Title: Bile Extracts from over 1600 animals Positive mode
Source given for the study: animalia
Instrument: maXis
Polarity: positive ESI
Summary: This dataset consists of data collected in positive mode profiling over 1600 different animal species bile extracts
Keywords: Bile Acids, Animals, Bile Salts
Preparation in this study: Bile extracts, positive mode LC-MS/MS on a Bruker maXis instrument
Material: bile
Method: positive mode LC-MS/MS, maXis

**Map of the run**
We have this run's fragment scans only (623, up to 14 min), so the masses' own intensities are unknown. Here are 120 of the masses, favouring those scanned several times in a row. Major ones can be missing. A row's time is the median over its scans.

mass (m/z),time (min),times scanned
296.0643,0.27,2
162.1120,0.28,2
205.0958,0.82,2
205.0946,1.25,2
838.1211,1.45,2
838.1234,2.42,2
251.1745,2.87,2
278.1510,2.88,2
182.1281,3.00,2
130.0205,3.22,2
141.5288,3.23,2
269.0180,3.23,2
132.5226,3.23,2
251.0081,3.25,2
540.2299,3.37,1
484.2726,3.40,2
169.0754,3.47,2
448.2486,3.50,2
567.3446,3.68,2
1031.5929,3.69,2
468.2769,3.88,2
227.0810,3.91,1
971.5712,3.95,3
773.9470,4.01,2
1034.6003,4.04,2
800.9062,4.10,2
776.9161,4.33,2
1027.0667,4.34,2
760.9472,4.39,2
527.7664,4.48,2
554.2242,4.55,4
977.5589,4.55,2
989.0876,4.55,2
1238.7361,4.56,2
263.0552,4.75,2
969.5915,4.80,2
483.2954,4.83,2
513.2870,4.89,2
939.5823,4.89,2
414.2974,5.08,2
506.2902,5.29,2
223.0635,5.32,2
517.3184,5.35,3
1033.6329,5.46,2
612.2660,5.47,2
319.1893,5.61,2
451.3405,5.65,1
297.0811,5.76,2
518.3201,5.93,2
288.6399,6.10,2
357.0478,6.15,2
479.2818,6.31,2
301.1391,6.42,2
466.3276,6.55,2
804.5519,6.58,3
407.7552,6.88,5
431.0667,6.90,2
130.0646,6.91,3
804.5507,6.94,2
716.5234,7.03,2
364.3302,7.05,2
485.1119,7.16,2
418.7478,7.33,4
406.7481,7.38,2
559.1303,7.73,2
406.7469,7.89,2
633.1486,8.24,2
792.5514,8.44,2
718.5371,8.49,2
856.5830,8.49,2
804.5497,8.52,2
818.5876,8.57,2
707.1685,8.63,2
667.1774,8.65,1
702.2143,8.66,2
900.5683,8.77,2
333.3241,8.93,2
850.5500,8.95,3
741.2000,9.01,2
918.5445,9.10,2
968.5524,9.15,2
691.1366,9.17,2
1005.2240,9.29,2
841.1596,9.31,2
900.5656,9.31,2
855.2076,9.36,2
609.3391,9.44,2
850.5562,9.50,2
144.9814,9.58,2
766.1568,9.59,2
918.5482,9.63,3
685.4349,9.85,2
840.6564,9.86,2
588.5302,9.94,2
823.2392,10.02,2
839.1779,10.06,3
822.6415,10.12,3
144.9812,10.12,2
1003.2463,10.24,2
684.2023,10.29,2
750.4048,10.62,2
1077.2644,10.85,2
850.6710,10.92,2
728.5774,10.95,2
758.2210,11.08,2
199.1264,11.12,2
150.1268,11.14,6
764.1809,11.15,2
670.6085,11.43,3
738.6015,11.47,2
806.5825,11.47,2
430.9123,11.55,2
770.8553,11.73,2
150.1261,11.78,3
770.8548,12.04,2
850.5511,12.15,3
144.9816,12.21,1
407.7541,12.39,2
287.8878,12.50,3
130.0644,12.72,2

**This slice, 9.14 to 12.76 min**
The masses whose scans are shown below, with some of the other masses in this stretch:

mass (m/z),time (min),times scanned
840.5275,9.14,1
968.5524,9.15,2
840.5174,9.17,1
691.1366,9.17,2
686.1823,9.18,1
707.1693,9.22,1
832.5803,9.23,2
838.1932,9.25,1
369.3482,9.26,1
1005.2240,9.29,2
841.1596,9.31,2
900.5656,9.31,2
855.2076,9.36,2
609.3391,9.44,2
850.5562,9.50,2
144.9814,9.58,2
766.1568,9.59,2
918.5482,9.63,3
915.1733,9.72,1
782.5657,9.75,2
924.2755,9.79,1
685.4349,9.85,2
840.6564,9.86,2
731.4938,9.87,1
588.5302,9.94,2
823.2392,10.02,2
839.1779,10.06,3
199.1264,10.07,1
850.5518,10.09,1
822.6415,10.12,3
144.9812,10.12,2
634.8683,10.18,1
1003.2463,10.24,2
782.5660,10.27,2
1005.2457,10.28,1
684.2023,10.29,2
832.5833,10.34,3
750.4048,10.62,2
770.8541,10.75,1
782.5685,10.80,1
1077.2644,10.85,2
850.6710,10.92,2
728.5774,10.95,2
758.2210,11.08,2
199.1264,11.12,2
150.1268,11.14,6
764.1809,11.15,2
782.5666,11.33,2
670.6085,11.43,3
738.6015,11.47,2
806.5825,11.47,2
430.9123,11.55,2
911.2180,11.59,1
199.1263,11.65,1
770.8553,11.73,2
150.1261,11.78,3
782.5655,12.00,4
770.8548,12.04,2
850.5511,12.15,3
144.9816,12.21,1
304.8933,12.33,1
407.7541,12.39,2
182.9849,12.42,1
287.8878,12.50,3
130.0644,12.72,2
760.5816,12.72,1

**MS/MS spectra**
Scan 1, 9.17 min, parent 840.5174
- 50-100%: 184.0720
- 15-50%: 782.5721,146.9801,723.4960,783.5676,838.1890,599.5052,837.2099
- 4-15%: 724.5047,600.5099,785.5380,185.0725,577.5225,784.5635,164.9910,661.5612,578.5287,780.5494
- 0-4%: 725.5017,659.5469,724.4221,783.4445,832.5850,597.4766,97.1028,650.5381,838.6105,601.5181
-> Tentatively the lipid PC 40:10;O2 (C48H76NO10P, [M+H-H2O]+).

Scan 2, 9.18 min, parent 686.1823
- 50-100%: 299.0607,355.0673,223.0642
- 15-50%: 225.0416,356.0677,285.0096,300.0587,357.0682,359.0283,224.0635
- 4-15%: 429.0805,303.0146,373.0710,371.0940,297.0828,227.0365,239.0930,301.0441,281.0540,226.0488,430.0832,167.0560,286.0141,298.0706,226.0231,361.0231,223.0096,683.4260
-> Reads as siloxane background ion.

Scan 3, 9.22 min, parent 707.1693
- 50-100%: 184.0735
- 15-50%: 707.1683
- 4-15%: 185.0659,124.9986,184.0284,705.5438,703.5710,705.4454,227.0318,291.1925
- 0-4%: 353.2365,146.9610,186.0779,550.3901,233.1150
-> Candidate ion formulas, none certain: C30H37NaO16P+, score 0.20. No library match.

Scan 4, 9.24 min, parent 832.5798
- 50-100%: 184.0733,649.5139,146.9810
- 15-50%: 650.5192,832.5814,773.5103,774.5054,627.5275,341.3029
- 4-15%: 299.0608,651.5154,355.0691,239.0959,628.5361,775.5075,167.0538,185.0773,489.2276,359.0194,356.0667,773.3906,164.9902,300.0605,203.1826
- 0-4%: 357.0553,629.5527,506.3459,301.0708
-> Ion formula probably C46H84NNaO8P+.

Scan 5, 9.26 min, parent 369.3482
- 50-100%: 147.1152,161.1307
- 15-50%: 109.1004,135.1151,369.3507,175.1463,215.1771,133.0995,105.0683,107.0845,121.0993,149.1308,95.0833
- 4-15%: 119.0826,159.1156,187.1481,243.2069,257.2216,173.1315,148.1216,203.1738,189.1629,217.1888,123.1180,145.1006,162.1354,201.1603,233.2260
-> Ion formula probably C27H45+. A better scan would help confirm this. Some main peaks are unassigned, so the spectrum may be mixed.

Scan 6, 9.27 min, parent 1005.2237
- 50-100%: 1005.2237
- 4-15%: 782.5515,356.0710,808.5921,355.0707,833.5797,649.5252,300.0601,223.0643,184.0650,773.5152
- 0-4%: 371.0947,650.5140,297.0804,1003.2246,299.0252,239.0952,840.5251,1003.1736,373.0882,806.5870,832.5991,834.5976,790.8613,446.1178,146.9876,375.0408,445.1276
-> Reads as siloxane background ion. A better scan would help confirm this.

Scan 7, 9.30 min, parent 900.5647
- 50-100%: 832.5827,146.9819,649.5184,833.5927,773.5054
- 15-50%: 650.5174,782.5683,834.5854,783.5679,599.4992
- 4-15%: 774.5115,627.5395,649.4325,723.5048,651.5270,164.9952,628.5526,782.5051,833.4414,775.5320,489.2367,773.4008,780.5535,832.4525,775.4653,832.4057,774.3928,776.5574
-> Ion formula probably C49H84NNaO10P+. Another ion of the same compound would help confirm this.

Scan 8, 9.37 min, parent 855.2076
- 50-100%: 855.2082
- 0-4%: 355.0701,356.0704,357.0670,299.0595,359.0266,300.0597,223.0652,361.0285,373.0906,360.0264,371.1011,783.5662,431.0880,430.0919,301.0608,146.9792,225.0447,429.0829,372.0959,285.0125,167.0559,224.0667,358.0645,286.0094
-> Ion formula probably C42H40NaO18+. A better scan would help confirm this.

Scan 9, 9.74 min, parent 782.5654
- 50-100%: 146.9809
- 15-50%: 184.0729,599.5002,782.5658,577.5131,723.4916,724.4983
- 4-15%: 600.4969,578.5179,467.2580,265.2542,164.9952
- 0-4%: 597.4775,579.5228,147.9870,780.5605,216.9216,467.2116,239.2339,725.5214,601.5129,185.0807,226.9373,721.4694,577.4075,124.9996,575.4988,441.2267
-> C42H82NNaO8P+; most likely C42H82NO8P as [M+Na]+. No structure assigned. Class: Glycerophospholipids.

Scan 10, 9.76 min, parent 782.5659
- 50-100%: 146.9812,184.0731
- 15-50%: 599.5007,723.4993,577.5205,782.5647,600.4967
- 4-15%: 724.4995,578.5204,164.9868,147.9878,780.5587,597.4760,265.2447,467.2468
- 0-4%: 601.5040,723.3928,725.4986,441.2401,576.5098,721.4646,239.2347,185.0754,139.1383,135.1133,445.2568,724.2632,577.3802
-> Lipid PC 34:1 (C42H82NO8P, [M+Na]+); chains and positions are not fixed.

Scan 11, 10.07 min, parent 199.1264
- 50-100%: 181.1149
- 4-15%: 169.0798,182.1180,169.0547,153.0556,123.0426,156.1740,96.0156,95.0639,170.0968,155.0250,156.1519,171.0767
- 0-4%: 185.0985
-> Mass differences fit H2O to 181.1149. Formula: undetermined. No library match.

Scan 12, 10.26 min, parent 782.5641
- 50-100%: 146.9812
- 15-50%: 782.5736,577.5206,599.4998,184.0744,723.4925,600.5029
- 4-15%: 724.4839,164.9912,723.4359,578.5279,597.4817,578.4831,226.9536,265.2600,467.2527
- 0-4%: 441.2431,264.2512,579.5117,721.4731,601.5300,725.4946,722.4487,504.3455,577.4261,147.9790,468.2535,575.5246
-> C42H82NNaO8P+; most likely C42H82NO8P as [M+Na]+. No structure assigned. Class: Glycerophospholipids.

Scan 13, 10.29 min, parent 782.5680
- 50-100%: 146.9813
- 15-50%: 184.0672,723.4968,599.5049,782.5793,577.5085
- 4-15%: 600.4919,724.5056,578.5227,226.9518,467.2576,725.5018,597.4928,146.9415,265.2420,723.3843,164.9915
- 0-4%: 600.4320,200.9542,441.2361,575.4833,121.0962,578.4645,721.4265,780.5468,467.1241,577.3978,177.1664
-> Lipid PC 34:1 (C42H82NO8P, [M+Na]+); chains and positions are not fixed.

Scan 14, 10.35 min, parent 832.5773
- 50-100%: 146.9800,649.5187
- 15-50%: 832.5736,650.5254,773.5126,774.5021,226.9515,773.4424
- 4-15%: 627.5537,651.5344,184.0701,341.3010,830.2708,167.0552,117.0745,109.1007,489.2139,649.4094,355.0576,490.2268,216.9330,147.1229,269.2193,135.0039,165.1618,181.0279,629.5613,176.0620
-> Ion formula probably C46H84NNaO8P+. A better scan would help confirm this.

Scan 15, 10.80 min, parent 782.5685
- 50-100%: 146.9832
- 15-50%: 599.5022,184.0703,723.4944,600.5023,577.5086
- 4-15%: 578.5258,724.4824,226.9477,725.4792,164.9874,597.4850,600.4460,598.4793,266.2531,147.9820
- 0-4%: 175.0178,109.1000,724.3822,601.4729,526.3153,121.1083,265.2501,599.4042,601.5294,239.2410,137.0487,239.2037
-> C42H82NNaO8P+; most likely C42H82NO8P as [M+Na]+. No structure assigned. Class: Glycerophospholipids.

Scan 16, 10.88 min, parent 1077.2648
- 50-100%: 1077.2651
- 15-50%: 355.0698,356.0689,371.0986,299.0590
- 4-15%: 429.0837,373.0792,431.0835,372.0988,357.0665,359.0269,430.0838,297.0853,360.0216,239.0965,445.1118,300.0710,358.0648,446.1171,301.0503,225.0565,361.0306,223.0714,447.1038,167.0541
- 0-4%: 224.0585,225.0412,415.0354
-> Reads as siloxane background ion. A better scan would help confirm this.

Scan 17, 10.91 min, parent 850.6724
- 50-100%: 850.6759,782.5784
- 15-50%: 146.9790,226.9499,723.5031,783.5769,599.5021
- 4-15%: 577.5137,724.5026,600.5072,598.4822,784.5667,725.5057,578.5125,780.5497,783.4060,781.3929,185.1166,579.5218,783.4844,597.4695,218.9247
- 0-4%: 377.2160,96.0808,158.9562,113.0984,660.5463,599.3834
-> Ion formula probably C48H93NNaO9+. Another ion of the same compound would help confirm this.

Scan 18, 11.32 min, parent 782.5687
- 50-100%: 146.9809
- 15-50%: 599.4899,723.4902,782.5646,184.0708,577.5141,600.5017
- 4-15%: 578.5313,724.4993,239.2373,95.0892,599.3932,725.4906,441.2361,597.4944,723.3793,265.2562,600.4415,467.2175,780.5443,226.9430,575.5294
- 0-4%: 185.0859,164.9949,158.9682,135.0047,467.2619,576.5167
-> C42H82NNaO8P+; most likely C42H82NO8P as [M+Na]+. No structure assigned. Class: Glycerophospholipids.

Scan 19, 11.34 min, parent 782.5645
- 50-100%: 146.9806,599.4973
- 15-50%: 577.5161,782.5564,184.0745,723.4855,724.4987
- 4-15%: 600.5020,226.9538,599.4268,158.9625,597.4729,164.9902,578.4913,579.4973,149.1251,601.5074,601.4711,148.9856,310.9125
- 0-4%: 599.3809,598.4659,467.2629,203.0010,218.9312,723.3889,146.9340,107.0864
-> C42H82NNaO8P+; most likely C42H82NO8P as [M+Na]+. No structure assigned. Class: Glycerophospholipids.

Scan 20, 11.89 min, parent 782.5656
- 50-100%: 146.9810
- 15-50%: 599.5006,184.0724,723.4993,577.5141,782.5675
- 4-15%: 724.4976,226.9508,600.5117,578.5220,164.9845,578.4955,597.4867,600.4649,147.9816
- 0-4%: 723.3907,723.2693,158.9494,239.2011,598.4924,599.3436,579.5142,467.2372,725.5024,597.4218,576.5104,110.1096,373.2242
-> C42H82NNaO8P+; most likely C42H82NO8P as [M+Na]+. No structure assigned. Class: Glycerophospholipids.

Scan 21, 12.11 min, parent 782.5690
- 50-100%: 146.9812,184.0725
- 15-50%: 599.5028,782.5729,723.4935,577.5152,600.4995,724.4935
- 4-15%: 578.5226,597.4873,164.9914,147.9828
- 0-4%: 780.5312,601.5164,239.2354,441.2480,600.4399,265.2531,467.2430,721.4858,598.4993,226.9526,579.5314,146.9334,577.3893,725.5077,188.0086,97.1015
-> Ion formula C42H82NNaO8P+; adduct and structure open.

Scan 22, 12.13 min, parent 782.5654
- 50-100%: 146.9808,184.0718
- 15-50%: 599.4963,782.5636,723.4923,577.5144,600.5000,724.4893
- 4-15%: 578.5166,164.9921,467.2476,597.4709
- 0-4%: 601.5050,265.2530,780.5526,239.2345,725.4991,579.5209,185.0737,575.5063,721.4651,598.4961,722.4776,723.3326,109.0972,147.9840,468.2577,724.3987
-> Ion formula C42H82NNaO8P+; adduct and structure open. Class: Glycerophospholipids.

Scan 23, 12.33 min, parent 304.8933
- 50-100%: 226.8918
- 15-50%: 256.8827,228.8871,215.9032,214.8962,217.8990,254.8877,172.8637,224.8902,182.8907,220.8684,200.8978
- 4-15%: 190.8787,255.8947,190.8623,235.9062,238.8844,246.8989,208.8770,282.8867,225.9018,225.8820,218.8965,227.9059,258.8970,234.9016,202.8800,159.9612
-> Reads as inorganic or metal-containing ion.

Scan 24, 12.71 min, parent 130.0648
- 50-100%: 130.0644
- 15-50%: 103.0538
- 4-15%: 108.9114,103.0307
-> Ion formula C9H8N+; adduct and structure open.

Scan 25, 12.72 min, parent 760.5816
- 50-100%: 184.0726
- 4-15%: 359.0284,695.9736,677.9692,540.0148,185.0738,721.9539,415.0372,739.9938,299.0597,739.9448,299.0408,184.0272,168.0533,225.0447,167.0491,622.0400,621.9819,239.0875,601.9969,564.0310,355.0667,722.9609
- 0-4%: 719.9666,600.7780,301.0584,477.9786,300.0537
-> Fragments are those of a phosphatidylcholine. Mass fits PC 34:1, C42H82NO8P, as [M+H]+. Sum composition; the individual chains are not resolved.

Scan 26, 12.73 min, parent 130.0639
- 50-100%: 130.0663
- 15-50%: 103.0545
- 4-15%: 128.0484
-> Ion formula C9H8N+; adduct and structure open.

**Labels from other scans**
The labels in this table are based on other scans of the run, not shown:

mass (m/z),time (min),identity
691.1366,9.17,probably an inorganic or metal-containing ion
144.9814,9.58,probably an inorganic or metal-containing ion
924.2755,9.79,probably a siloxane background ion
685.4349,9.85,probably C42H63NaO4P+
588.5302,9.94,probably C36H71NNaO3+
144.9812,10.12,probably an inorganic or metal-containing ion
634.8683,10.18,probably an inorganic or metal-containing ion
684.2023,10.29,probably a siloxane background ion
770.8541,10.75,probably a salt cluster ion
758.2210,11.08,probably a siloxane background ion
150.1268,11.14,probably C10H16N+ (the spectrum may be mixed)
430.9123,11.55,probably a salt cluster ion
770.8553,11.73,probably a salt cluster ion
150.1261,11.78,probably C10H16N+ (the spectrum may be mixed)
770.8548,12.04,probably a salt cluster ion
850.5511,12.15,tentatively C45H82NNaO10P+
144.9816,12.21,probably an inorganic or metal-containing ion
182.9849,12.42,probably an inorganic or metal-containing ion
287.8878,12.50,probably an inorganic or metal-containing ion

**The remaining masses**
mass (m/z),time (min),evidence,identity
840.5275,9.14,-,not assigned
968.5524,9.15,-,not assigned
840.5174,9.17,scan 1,"tentatively PC 40:10;O2, C48H76NO10P [M+H-H2O]+"
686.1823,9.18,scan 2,probably a siloxane background ion
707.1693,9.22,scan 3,not assigned
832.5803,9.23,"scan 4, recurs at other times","tentatively C46H84NNaO8P+ (perhaps background, or a peak's tail)"
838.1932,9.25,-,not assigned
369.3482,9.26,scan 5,tentatively C27H45+ (the spectrum may be mixed)
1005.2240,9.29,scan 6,probably a siloxane background ion
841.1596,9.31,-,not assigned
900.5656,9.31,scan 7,tentatively C49H84NNaO10P+
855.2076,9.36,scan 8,tentatively C42H40NaO18+
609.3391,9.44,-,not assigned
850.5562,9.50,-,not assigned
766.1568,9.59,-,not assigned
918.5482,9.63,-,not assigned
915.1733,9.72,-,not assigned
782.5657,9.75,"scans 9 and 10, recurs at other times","PC 34:1, C42H82NO8P [M+Na]+ (perhaps background, or a peak's tail)"
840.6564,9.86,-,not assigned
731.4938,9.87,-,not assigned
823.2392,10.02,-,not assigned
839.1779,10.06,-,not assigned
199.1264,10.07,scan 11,not assigned
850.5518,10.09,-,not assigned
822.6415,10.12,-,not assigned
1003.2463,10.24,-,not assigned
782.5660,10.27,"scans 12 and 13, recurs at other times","PC 34:1, C42H82NO8P [M+Na]+ (perhaps background, or a peak's tail)"
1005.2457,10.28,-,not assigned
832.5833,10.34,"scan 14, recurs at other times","tentatively C46H84NNaO8P+ (perhaps background, or a peak's tail)"
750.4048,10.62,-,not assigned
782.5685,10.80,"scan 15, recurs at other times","probably C42H82NO8P [M+Na]+ (perhaps background, or a peak's tail)"
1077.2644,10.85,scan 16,probably a siloxane background ion
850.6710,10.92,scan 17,tentatively C48H93NNaO9+
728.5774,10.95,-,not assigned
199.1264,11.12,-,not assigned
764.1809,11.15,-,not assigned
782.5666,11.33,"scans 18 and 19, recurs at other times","probably C42H82NO8P [M+Na]+ (perhaps background, or a peak's tail)"
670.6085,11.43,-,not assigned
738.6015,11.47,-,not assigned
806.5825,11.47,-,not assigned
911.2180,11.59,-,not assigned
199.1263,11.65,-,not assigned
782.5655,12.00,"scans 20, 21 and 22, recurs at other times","probably C42H82NO8P [M+Na]+ (perhaps background, or a peak's tail)"
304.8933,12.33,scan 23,probably an inorganic or metal-containing ion
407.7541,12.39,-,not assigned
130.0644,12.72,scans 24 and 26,C9H8N+
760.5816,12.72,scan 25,"PC 34:1, C42H82NO8P [M+H]+"